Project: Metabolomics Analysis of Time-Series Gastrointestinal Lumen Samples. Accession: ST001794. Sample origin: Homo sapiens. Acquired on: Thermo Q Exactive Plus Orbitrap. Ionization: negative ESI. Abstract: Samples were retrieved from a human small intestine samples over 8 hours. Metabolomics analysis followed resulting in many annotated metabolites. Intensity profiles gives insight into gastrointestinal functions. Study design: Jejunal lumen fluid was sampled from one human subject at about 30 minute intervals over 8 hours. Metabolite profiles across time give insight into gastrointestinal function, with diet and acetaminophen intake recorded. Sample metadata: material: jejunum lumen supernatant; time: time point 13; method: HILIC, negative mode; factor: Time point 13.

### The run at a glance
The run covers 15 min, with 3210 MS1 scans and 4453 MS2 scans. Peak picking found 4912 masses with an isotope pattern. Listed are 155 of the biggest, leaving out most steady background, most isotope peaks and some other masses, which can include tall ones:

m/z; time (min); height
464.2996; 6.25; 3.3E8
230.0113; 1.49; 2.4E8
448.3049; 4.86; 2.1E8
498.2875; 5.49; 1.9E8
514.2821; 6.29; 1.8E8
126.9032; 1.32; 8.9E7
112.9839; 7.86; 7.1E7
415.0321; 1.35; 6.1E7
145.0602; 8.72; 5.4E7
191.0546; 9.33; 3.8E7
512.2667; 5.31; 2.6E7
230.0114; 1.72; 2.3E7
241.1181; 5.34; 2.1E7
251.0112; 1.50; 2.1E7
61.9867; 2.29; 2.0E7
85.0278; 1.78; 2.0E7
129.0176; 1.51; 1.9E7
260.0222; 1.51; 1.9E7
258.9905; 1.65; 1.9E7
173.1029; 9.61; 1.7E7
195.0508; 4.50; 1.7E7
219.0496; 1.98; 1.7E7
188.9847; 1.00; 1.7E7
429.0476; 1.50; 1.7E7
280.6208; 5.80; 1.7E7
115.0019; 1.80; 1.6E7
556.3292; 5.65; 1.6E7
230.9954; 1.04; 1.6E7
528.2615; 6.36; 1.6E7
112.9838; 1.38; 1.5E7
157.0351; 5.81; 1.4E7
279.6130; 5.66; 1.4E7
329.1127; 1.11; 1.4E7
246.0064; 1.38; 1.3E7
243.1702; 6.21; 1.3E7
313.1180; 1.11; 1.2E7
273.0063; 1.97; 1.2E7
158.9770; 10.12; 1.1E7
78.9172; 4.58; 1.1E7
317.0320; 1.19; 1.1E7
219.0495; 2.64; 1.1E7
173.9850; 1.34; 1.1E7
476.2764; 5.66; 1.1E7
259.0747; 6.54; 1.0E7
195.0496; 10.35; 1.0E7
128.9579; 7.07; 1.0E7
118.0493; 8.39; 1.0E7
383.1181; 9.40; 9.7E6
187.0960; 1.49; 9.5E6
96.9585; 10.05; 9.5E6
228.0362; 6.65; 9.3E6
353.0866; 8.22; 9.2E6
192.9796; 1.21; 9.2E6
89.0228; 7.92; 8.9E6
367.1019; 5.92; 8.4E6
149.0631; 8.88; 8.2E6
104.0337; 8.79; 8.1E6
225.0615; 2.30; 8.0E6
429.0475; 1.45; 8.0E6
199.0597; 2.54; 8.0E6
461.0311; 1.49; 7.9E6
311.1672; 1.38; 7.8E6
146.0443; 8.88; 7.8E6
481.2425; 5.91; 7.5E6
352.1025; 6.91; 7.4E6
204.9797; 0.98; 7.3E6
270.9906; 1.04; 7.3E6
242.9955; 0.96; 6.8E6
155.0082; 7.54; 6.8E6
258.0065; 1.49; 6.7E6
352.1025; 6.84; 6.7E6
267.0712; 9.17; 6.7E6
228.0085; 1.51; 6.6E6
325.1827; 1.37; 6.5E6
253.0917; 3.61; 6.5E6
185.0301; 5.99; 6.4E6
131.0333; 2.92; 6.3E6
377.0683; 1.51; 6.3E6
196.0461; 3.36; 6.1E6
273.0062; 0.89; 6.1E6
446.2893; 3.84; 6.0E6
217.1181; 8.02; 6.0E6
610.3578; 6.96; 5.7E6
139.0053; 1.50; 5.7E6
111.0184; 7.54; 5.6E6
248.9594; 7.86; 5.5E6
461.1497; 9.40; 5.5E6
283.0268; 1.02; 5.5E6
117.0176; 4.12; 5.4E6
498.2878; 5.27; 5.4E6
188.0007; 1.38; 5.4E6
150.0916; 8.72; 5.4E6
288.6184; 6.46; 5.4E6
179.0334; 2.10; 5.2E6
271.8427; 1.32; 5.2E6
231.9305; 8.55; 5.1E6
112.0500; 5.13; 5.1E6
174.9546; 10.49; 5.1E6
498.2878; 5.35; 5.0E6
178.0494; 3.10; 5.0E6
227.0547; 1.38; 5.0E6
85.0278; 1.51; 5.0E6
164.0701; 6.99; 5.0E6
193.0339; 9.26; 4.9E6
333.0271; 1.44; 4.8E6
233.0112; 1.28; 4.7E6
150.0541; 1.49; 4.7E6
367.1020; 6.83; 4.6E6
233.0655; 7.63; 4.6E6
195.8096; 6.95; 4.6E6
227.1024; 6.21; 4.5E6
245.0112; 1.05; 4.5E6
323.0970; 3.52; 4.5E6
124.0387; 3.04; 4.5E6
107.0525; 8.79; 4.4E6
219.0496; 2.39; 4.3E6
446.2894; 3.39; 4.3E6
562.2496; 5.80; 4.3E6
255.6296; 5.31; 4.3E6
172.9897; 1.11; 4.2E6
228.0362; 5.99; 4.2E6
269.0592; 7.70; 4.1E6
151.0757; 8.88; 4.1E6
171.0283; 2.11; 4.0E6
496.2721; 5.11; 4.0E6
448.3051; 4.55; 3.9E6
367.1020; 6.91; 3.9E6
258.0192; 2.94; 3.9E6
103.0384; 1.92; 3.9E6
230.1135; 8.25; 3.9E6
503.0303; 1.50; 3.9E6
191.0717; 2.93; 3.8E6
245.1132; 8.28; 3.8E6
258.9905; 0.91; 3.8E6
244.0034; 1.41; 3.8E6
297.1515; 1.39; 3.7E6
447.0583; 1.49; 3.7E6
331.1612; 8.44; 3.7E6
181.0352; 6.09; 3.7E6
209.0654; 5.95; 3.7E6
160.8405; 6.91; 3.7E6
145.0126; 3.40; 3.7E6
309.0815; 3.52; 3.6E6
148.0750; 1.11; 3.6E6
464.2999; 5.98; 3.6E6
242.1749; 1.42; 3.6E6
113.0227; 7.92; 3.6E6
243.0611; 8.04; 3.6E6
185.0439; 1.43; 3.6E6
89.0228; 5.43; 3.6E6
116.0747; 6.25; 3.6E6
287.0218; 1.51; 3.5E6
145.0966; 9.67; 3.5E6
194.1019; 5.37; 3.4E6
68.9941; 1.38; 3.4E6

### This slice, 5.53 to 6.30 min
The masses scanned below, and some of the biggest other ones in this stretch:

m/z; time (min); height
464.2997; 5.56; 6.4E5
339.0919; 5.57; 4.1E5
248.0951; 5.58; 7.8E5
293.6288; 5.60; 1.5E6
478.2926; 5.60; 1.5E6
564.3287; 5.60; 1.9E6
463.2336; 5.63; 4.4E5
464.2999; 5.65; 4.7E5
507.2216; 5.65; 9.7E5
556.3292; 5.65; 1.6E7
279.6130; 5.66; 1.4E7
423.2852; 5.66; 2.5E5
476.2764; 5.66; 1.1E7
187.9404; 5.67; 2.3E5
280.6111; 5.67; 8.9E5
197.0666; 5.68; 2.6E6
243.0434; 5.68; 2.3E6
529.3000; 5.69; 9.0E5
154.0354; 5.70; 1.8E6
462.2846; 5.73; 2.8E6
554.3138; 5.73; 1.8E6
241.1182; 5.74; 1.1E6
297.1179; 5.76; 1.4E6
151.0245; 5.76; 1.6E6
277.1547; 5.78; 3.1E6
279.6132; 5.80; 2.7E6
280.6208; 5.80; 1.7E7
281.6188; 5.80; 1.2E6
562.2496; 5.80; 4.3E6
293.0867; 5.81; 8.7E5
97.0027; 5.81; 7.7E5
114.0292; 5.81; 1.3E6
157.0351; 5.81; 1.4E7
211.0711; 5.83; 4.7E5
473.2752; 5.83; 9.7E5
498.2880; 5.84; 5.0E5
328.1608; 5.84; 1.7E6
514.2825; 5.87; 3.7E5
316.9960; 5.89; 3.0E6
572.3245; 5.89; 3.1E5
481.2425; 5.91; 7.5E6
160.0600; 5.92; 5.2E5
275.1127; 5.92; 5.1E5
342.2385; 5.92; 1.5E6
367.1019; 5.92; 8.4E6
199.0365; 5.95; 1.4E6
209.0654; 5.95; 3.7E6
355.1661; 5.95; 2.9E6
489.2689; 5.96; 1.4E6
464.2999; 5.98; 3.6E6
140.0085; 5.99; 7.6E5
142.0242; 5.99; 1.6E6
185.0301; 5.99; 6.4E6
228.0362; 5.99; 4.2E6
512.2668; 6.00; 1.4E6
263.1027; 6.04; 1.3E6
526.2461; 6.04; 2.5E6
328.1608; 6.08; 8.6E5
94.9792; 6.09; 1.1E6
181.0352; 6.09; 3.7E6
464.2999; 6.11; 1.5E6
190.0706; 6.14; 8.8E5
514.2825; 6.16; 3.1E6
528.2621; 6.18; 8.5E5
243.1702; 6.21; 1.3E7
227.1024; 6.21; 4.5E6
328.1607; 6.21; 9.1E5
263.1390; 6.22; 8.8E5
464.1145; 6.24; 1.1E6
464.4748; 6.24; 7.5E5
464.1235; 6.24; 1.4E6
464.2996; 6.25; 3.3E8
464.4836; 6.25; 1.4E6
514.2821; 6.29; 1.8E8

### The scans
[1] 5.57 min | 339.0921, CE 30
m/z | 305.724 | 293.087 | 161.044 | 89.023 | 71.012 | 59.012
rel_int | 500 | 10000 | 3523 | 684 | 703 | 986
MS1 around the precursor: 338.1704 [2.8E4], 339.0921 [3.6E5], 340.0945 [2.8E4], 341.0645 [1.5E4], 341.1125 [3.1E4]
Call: Tentative composition C12H19O11-. Confidence 0.51.
Peaks: 293.087 = C11H17O9- loss of CH2O2; 161.044 = C6H9O5-; 89.023 = C3H5O3-; 71.012 = C3H3O2-; 59.012 = C2H3O2-

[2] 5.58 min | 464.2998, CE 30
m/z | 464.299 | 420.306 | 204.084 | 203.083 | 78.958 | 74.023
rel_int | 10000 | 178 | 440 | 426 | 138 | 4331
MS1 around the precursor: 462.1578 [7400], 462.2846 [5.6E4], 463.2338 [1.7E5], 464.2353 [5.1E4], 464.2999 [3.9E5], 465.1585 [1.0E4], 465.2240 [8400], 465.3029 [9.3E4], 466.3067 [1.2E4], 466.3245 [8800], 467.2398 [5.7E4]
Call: Ion C26H42NO6-, likely [M-H]- of C26H43NO6; structure open. Confidence 0.99. Likely class: Steroids and steroid derivatives.
Possible structures for C26H43NO6 [M-H]- (probability): CC(CCC(=O)NCC(=O)O)C1CCC2C3CC(O)C4CC(O)CCC4(C)C3CC(O)C12C (4%); CC(CCC(=O)NCC(=O)O)C1CCC2C3(O)CCC4CC(O)CCC4(C)C3CC(O)C12C (3%); CC(CC(O)C(=O)NCC(=O)O)C1CCC2C3C(O)CC4CC(O)CCC4(C)C3CCC12C (in silico) (3%); other (90%)
Peaks: 464.299 = C26H42NO6- (precursor); 420.306 = C25H42NO4- loss of CO2; 204.084 = C8H14NO5-; 203.083 = C16H11-; 74.023 = C2H4NO2-

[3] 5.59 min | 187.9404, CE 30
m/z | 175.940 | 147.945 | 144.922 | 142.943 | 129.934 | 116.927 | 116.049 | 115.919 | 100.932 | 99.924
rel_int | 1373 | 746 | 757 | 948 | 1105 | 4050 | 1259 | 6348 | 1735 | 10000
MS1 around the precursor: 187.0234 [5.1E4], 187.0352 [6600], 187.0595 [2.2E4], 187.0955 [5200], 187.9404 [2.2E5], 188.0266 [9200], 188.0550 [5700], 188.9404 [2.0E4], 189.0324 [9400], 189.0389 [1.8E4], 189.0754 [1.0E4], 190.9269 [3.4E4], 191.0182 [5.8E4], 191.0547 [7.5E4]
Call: Reads as inorganic or metal-containing ion. Confidence 0.80.

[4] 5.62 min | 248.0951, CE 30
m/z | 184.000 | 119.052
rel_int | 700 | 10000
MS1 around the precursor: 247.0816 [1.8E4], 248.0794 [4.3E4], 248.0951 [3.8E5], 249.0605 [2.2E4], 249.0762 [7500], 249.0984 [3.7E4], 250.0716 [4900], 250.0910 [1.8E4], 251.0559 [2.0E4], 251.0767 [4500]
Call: Ion C10H18NO4S-, likely [M-H]- of C10H19NO4S; structure open. Confidence 0.76. Likely class: Carboxylic acids and derivatives.
Peaks: 119.052 = C5H11OS-

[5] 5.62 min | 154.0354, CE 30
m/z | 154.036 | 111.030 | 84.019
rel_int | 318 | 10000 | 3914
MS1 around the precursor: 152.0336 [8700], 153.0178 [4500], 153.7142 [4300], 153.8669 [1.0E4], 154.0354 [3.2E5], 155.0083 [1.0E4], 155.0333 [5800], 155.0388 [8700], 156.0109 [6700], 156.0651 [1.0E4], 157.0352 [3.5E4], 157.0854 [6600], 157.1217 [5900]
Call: Tentative composition C4H4N5O2-. Confidence 0.51.
Possible structures for C4H5N5O2 [M-H]- (probability): 2,4-diamino-5-nitroso-1H-pyrimidin-6-one, Nc1nc(N)c(N=O)c(=O)[nH]1 (28%); other (72%)

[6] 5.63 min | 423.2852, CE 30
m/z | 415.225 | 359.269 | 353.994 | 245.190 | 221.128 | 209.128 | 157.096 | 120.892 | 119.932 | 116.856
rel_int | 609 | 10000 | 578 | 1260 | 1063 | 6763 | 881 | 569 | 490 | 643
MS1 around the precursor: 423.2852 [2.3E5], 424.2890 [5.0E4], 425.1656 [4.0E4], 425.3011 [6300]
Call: Mass differences fit CH2O2 + H2O to 359.269. Ranked ion formulas (unconfirmed): C23H39N2O5- 0.62. The first would be C23H40N2O5 as [M-H]-. Under C23H39N2O5-: peaks explained: 359.269 C22H35N2O2-, 245.190 C17H25O-, 221.128 C12H17N2O2-, 209.128 C11H17N2O2-, 157.096 C7H13N2O2-. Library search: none.

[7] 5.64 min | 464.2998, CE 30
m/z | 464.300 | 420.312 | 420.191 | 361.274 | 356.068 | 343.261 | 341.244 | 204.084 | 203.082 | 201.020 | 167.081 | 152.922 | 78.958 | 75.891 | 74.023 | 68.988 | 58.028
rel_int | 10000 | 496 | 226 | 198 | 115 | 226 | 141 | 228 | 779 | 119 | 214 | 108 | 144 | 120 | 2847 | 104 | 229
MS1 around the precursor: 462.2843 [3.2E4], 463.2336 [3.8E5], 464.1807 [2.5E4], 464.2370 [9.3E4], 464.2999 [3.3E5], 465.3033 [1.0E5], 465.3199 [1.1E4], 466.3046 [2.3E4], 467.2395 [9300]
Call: Ion C26H42NO6-, likely [M-H]- of C26H43NO6; structure open. Confidence 0.96. Likely class: Steroids and steroid derivatives.
Possible structures for C26H43NO6 [M-H]- (probability): CC(CCC(=O)NCC(=O)O)C1CCC2C3CC(O)C4CC(O)CCC4(C)C3CC(O)C12C (4%); CC(CCC(=O)NCC(=O)O)C1CCC2C3(O)CCC4CC(O)CCC4(C)C3CC(O)C12C (3%); CC(CC(O)C(=O)NCC(=O)O)C1CCC2C3C(O)CC4CC(O)CCC4(C)C3CCC12C (in silico) (3%); other (90%)
Peaks: 464.300 = C26H42NO6- (precursor); 361.274 = C23H37O3-; 343.261 = C23H35O2-; 341.244 = C23H33O2-; 74.023 = C2H4NO2-; 58.028 = C2H4NO-

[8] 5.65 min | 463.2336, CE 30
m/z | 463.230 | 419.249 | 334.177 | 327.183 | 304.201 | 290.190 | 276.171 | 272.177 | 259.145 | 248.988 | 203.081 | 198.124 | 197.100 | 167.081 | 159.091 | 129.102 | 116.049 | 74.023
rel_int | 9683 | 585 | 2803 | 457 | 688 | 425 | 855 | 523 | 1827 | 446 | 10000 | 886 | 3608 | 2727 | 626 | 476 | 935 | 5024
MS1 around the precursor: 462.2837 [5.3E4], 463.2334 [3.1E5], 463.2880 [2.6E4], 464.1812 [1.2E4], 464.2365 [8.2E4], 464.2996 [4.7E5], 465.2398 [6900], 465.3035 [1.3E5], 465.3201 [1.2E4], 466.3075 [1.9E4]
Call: Tentatively CC(C)CC(NC(=O)C(N)Cc1ccccc1)C(=O)NC(Cc1c[nH]c2ccccc12)C(=O)O or a related isomer (C26H32N4O4, [M-H]-). Confidence 0.52.
Possible structures for C26H32N4O4 [M-H]- (probability): CC(C)CC(NC(=O)C(N)Cc1ccccc1)C(=O)NC(Cc1c[nH]c2ccccc12)C(=O)O (6%); CCC(C)C(NC(=O)C(N)Cc1ccccc1)C(=O)NC(Cc1c[nH]c2ccccc12)C(=O)O (6%); other (88%)
Peaks: 463.230 = C26H31N4O4- (precursor); 334.177 = C22H24NO2-; 327.183 = C23H23N2-; 290.190 = C21H24N-; 203.081 = C11H11N2O2-; 198.124 = C9H16N3O2-; 167.081 = C8H11N2O2-; 159.091 = C10H11N2-; 129.102 = C6H13N2O-; 116.049 = C8H6N-; 74.023 = C2H4NO2-

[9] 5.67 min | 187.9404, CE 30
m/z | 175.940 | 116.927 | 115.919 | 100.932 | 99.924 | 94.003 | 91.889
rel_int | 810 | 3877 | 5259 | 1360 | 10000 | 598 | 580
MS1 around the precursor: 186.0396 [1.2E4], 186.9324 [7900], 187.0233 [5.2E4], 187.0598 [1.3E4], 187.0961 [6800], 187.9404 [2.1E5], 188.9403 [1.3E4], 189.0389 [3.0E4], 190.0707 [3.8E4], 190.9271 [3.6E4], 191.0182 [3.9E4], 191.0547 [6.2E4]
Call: Reads as inorganic or metal-containing ion. Confidence 0.80.

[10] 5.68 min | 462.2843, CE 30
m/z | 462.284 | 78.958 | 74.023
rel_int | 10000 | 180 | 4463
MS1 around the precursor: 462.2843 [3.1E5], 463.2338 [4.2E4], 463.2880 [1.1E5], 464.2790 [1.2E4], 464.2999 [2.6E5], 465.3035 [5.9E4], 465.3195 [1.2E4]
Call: Tentative composition C26H40NO6-. Confidence 0.64.
Peaks: 462.284 = C26H40NO6- (precursor); 74.023 = C2H4NO2-

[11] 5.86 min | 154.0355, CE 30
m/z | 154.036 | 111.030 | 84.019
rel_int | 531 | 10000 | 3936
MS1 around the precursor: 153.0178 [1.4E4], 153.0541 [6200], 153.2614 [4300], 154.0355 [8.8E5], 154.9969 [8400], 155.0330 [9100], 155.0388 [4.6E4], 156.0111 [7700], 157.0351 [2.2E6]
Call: Ion C4H4N5O2-, likely [M-H]- of C4H5N5O2; structure open. This scan alone may not settle the call. Confidence 0.83.

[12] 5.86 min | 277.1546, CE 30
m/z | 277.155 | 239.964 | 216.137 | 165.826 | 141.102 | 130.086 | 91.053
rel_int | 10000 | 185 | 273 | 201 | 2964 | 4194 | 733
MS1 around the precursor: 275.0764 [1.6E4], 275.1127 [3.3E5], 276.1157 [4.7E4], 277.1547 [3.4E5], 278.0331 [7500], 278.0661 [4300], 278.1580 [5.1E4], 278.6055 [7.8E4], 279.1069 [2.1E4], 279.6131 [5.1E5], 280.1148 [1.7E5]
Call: Tentatively H-Phe-Leu-OH, CC(C)CC(NC(=O)C(N)Cc1ccccc1)C(=O)O or a related isomer (C15H22N2O3, [M-H]-). Confidence 0.68. Likely class: Carboxylic acids and derivatives.
Possible structures for C15H22N2O3 [M-H]- (probability): H-Phe-Leu-OH, CC(C)CC(NC(=O)C(N)Cc1ccccc1)C(=O)O (18%); Phenylalanylisoleucine, CCC(C)C(NC(=O)C(N)Cc1ccccc1)C(=O)O (12%); other (70%)
Peaks: 277.155 = C15H21N2O3- (precursor); 216.137 = C14H18NO- loss of CH3NO2; 141.102 = C7H13N2O-; 130.086 = C6H12NO2-; 91.053 = C7H7-

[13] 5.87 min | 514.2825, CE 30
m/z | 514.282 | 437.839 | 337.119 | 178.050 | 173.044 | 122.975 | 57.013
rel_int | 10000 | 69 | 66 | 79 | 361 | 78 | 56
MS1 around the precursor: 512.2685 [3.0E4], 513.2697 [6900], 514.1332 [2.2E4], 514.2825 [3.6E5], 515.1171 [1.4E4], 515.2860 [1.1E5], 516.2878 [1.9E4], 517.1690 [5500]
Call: Tentative composition C26H44NO7S-. This scan alone may not settle the call. Confidence 0.69.
Possible structures for C26H45NO7S [M-H]- (probability): CC(CCC(=O)NCCS(=O)(=O)O)C1CCC2C3(O)CCC4CC(O)CCC4(C)C3CC(O)C12C (11%); Taurocholic acid, CC(CCC(=O)NCCS(=O)(=O)O)C1CCC2C3C(O)CC4CC(O)CCC4(C)C3CC(O)C12C (4%); taurohyocholic acid, CC(CCC(=O)NCCS(=O)(=O)O)C1CCC2C3C(O)C(O)C4CC(O)CCC4(C)C3CCC12C (3%); other (82%)
Peaks: 514.282 = C26H44NO7S- (precursor); 178.050 = C9H8NO3-; 173.044 = C7H9O5-; 122.975 = C2H3O4S-

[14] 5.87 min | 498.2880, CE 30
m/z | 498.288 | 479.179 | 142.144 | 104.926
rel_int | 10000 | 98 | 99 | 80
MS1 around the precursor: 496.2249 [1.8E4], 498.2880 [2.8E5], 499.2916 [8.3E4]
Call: Tentative composition C26H44NO6S-.

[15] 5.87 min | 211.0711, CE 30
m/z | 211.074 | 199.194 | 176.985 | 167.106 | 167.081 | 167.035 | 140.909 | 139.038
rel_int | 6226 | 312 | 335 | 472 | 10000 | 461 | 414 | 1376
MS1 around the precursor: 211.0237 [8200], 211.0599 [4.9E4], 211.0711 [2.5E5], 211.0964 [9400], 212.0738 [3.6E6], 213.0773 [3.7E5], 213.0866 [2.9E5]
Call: Mass differences fit CO2 to 167.081. No formula scored well. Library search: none.

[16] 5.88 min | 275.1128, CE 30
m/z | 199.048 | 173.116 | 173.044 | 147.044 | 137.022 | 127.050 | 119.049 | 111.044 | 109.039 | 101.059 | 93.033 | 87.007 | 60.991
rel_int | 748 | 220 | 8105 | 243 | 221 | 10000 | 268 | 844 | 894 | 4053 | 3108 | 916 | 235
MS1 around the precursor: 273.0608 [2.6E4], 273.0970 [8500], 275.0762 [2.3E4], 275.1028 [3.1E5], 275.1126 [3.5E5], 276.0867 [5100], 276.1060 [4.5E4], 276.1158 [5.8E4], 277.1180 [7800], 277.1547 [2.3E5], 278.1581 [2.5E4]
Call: Ranked ion formulas (unconfirmed): C13H15N4O3- 0.75. The first would be C13H16N4O3 as [M-H]-. Under C13H15N4O3-: fragments: 199.048 C11H7N2O2-, 173.044 C8H5N4O-, 127.050 C5H7N2O2-, 111.044 C6H7O2-, 109.039 C5H5N2O-, 101.059 C5H9O2-, 93.033 C6H5O-, 87.007 C3H3O3-. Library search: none.

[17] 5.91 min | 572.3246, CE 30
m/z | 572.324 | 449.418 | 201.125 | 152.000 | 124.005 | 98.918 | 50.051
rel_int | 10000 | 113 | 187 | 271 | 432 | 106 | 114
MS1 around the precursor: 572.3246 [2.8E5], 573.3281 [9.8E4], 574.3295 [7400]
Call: Ranked ion formulas (unconfirmed): C29H50NO8S- 0.21. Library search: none.

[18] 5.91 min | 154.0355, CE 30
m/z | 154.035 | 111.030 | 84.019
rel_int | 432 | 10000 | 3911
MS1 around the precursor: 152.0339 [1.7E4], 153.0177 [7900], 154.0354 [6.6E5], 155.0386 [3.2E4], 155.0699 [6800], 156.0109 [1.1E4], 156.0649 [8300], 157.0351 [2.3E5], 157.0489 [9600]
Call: Ion C4H4N5O2-, likely [M-H]- of C4H5N5O2; structure open. This scan alone may not settle the call. Confidence 0.83.

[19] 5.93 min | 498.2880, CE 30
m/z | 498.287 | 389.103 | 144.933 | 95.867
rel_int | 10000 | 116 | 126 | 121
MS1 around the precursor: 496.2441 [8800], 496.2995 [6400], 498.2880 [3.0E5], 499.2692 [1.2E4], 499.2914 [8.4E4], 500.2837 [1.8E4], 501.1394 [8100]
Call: Tentative composition C26H44NO6S-.

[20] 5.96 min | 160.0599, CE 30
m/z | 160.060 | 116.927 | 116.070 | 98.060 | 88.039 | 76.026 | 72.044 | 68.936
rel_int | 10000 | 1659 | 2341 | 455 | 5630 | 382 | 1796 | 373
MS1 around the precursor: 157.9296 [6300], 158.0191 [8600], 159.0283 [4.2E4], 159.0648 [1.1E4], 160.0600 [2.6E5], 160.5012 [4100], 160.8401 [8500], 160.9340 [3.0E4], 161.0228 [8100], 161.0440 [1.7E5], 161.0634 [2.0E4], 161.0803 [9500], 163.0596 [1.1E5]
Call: Likely 2-(2-hydroxypropanoylamino)propanoic acid, CC(O)C(=O)NC(C)C(=O)O (C6H11NO4, [M-H]-). Confidence 0.72. Likely class: Carboxylic acids and derivatives.
Possible structures for C6H11NO4 [M-H]- (probability): 2-(2-hydroxypropanoylamino)propanoic acid, CC(O)C(=O)NC(C)C(=O)O (72%); other (28%)
Peaks: 160.060 = C6H10NO4- (precursor); 116.070 = C5H10NO2- loss of CO2; 98.060 = C5H8NO- loss of CH2O3; 88.039 = C3H6NO2- loss of C3H4O2; 72.044 = C3H6NO- loss of C3H4O3

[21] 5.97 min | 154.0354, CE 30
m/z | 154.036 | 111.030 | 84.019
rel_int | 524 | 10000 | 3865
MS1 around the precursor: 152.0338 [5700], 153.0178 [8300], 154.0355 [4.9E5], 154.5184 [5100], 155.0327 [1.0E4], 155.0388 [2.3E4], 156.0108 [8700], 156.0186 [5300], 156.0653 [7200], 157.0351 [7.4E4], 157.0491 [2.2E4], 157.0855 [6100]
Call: Tentative composition C4H4N5O2-. Confidence 0.52.
Possible structures for C4H5N5O2 [M-H]- (probability): 2,4-diamino-5-nitroso-1H-pyrimidin-6-one, Nc1nc(N)c(N=O)c(=O)[nH]1 (33%); other (67%)

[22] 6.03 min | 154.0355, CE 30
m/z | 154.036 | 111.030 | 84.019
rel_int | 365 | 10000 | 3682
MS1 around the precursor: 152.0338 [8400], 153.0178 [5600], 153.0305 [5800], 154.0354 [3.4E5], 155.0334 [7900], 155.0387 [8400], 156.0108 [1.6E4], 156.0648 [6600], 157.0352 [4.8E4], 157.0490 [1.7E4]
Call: Tentative composition C4H4N5O2-. Confidence 0.52.
Possible structures for C4H5N5O2 [M-H]- (probability): 2,4-diamino-5-nitroso-1H-pyrimidin-6-one, Nc1nc(N)c(N=O)c(=O)[nH]1 (33%); other (67%)

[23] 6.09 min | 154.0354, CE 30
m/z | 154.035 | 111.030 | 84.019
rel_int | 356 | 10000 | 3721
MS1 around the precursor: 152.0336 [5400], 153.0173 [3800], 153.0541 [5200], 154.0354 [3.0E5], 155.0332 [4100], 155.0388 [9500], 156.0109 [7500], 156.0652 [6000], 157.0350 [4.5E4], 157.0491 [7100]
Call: Ion C4H4N5O2-, likely [M-H]- of C4H5N5O2; structure open. This scan alone may not settle the call. Confidence 0.83.

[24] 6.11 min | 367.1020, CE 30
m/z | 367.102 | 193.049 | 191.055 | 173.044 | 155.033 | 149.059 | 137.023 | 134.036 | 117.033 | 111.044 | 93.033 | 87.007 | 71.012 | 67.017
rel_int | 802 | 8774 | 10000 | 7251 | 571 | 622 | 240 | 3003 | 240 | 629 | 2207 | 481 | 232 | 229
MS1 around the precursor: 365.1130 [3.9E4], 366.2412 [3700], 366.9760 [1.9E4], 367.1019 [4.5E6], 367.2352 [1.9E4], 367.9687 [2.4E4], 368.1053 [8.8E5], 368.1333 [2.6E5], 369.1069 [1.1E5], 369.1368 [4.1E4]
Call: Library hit: 3-O-Feruloylquinic acid; C17H20O9; [M-H]-; COc1cc(C=CC(=O)OC2CC(O)(C(=O)O)CC(O)C2O)ccc1O. Compound class: Organic oxygen compounds / Organooxygen compounds.
Peaks: 367.102 = C17H19O9- (precursor); 193.049 = C10H9O4- (piece *OC(=O)C=Cc1ccc(O)c(OC)c1); 191.055 = C7H11O6- quinate; 173.044 = C7H9O5- (piece *C1CC(O)(C(=O)O)CC(O)C1O); 155.033 = C7H7O4-; 149.059 = C9H9O2- (piece *C=Cc1ccc(O)c(OC)c1); 137.023 = C7H5O3-; 117.033 = C8H5O-; 111.044 = C6H7O2-; 93.033 = C6H5O-; 87.007 = C3H3O3-; 71.012 = C3H3O2-; 67.017 = C4H3O-

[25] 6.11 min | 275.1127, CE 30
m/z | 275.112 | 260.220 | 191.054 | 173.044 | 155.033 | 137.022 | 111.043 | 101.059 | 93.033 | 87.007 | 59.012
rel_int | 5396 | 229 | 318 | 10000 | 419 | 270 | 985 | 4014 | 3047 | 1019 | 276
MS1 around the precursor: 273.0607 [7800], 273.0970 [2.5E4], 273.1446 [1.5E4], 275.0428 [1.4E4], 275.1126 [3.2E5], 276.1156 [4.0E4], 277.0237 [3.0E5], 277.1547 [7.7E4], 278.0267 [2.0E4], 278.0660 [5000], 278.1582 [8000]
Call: The ion is C12H19O7-. Confidence 1.00. Likely class: Organooxygen compounds.
Peaks: 275.112 = C12H19O7- (precursor); 173.044 = C7H9O5-; 155.033 = C7H7O4-; 111.043 = C6H7O2-; 101.059 = C5H9O2-; 93.033 = C6H5O-; 87.007 = C3H3O3-

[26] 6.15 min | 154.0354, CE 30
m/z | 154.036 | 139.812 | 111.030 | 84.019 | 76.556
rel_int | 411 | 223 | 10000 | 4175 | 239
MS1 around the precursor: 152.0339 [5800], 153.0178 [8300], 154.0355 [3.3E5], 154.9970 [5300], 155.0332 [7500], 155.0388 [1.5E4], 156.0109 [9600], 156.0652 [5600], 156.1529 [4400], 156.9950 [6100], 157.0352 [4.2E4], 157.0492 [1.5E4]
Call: Ion C4H4N5O2-, likely [M-H]- of C4H5N5O2; structure open. This scan alone may not settle the call. Confidence 0.83.

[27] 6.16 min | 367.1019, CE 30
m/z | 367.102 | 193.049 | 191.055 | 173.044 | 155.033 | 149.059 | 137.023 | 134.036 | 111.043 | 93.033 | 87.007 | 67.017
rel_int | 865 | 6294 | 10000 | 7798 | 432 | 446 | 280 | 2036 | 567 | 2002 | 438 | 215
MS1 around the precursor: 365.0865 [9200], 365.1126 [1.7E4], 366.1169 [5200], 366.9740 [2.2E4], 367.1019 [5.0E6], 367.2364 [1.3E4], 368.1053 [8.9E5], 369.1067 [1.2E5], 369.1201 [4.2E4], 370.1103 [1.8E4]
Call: Neutral formula C17H20O9 ([M-H]-); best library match 3-O-Feruloylquinic acid, SMILES COc1cc(C=CC(=O)OC2CC(O)(C(=O)O)CC(O)C2O)ccc1O. Isomers are not excluded. (Organooxygen compounds).
Peaks: 367.102 = C17H19O9- (precursor); 193.049 = C10H9O4- (piece *OC(=O)C=Cc1ccc(O)c(OC)c1); 191.055 = C7H11O6- quinate; 173.044 = C7H9O5- (piece *C1CC(O)(C(=O)O)CC(O)C1O); 155.033 = C7H7O4-; 149.059 = C9H9O2- (piece *C=Cc1ccc(O)c(OC)c1); 137.023 = C7H5O3-; 111.043 = C6H7O2-; 93.033 = C6H5O-; 87.007 = C3H3O3-; 67.017 = C4H3O-

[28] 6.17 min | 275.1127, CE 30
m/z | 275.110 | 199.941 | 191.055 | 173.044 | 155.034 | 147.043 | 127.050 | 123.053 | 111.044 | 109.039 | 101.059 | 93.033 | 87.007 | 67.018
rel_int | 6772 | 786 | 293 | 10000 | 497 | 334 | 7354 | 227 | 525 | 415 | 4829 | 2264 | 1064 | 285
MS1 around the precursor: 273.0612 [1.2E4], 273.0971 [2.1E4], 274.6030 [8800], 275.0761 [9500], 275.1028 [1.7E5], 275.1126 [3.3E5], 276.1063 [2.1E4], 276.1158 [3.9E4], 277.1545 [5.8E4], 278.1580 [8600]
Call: The ion is C12H19O7-. Confidence 1.00. Likely class: Organooxygen compounds.
Peaks: 275.110 = C12H19O7- (precursor); 173.044 = C7H9O5-; 155.034 = C7H7O4-; 111.044 = C6H7O2-; 101.059 = C5H9O2-; 93.033 = C6H5O-; 87.007 = C3H3O3-

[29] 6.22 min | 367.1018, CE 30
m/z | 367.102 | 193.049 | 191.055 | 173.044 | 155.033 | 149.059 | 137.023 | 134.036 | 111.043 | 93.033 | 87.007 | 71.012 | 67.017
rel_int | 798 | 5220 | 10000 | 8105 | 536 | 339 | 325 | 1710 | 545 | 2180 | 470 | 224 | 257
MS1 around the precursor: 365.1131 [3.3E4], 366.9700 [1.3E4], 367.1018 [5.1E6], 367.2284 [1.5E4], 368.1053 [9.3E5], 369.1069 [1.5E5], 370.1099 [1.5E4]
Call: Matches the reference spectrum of 3-O-Feruloylquinic acid. Formula C17H20O9, ion [M-H]-, structure COc1cc(C=CC(=O)OC2CC(O)(C(=O)O)CC(O)C2O)ccc1O. Class: Organooxygen compounds.
Peaks: 367.102 = C17H19O9- (precursor); 193.049 = C10H9O4- (piece *OC(=O)C=Cc1ccc(O)c(OC)c1); 191.055 = C7H11O6- quinate; 173.044 = C7H9O5- (piece *C1CC(O)(C(=O)O)CC(O)C1O); 155.033 = C7H7O4-; 149.059 = C9H9O2- (piece *C=Cc1ccc(O)c(OC)c1); 137.023 = C7H5O3-; 111.043 = C6H7O2-; 93.033 = C6H5O-; 87.007 = C3H3O3-; 71.012 = C3H3O2-; 67.017 = C4H3O-

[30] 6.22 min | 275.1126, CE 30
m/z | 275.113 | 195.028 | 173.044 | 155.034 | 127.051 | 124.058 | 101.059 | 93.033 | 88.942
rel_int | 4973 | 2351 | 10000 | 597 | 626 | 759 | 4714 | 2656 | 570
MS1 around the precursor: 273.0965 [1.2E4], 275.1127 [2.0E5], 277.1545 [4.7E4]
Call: The ion is C12H19O7-. Confidence 1.00. Likely class: Organooxygen compounds.
Peaks: 275.113 = C12H19O7- (precursor); 195.028 = C9H7O5-; 173.044 = C7H9O5-; 155.034 = C7H7O4-; 101.059 = C5H9O2-; 93.033 = C6H5O-

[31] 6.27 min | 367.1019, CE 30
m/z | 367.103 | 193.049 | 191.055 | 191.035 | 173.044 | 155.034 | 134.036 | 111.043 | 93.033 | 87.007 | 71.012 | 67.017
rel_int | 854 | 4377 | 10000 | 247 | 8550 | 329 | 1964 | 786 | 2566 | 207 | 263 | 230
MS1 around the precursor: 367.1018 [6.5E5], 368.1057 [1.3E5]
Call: Putatively 3-O-Feruloylquinic acid (C17H20O9, [M-H]-): COc1cc(C=CC(=O)OC2CC(O)(C(=O)O)CC(O)C2O)ccc1O. (Organic oxygen compounds > Organooxygen compounds).
Peaks: 367.103 = C17H19O9- (precursor); 193.049 = C10H9O4- (piece *OC(=O)C=Cc1ccc(O)c(OC)c1); 191.055 = C7H11O6- quinate; 173.044 = C7H9O5- (piece *C1CC(O)(C(=O)O)CC(O)C1O); 155.034 = C7H7O4-; 111.043 = C6H7O2-; 93.033 = C6H5O-; 87.007 = C3H3O3-; 71.012 = C3H3O2-; 67.017 = C4H3O-

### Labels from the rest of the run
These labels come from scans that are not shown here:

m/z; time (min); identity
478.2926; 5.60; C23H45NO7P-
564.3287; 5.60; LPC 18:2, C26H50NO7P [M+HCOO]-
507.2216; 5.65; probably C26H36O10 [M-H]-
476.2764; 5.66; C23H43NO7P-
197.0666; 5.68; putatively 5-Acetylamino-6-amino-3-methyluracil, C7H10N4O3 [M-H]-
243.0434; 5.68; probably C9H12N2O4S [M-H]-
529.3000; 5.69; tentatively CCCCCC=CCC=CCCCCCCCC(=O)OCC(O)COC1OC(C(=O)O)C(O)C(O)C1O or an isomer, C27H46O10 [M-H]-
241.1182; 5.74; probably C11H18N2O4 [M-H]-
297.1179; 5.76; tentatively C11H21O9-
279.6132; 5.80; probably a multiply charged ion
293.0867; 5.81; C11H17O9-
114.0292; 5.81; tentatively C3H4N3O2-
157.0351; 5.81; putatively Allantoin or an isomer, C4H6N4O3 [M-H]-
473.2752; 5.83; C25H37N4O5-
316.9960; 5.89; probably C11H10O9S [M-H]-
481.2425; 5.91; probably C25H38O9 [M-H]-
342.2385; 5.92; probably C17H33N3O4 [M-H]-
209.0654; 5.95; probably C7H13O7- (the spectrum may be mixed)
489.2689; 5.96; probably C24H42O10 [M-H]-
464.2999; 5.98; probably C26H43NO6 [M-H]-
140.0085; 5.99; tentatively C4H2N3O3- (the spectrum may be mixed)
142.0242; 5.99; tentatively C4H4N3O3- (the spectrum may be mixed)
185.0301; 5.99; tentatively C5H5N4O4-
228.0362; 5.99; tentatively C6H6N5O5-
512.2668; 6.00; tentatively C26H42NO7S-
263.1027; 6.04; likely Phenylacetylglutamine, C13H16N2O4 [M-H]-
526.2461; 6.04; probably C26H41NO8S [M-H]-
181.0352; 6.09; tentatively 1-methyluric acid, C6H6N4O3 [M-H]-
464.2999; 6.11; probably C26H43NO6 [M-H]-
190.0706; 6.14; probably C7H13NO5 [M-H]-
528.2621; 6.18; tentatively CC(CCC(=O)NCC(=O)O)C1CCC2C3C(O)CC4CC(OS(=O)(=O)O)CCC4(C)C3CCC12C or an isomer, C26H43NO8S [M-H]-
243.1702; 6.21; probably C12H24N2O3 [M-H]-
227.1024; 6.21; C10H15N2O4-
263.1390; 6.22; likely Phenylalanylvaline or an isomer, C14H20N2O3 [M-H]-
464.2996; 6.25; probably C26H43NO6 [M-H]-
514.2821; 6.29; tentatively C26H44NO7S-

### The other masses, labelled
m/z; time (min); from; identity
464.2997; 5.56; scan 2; probably C26H43NO6 [M-H]-
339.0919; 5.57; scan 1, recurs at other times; tentatively C12H19O11- (perhaps background, or a peak's tail)
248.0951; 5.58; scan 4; probably C10H19NO4S [M-H]-
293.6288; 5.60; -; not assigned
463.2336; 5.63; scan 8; tentatively CC(C)CC(NC(=O)C(N)Cc1ccccc1)C(=O)NC(Cc1c[nH]c2ccccc12)C(=O)O or an isomer, C26H32N4O4 [M-H]-
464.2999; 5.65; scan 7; probably C26H43NO6 [M-H]-
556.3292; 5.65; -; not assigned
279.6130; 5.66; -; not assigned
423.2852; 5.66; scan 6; not assigned
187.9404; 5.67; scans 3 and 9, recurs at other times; probably an inorganic or metal-containing ion (perhaps background, or a peak's tail)
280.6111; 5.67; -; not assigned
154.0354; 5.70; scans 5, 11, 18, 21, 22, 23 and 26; probably C4H5N5O2 [M-H]-
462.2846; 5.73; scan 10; tentatively C26H40NO6-
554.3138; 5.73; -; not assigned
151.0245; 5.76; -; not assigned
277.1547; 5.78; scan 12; tentatively H-Phe-Leu-OH or an isomer, C15H22N2O3 [M-H]-
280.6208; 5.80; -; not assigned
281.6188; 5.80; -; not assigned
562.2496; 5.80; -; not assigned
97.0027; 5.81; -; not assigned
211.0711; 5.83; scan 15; not assigned
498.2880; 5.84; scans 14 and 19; tentatively C26H44NO6S-
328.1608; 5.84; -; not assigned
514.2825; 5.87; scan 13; tentatively C26H44NO7S-
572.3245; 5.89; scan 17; not assigned
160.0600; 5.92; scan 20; likely 2-(2-hydroxypropanoylamino)propanoic acid, C6H11NO4 [M-H]-
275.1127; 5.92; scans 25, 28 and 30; C12H19O7-
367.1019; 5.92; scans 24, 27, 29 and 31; putatively 3-O-Feruloylquinic acid, C17H20O9 [M-H]-
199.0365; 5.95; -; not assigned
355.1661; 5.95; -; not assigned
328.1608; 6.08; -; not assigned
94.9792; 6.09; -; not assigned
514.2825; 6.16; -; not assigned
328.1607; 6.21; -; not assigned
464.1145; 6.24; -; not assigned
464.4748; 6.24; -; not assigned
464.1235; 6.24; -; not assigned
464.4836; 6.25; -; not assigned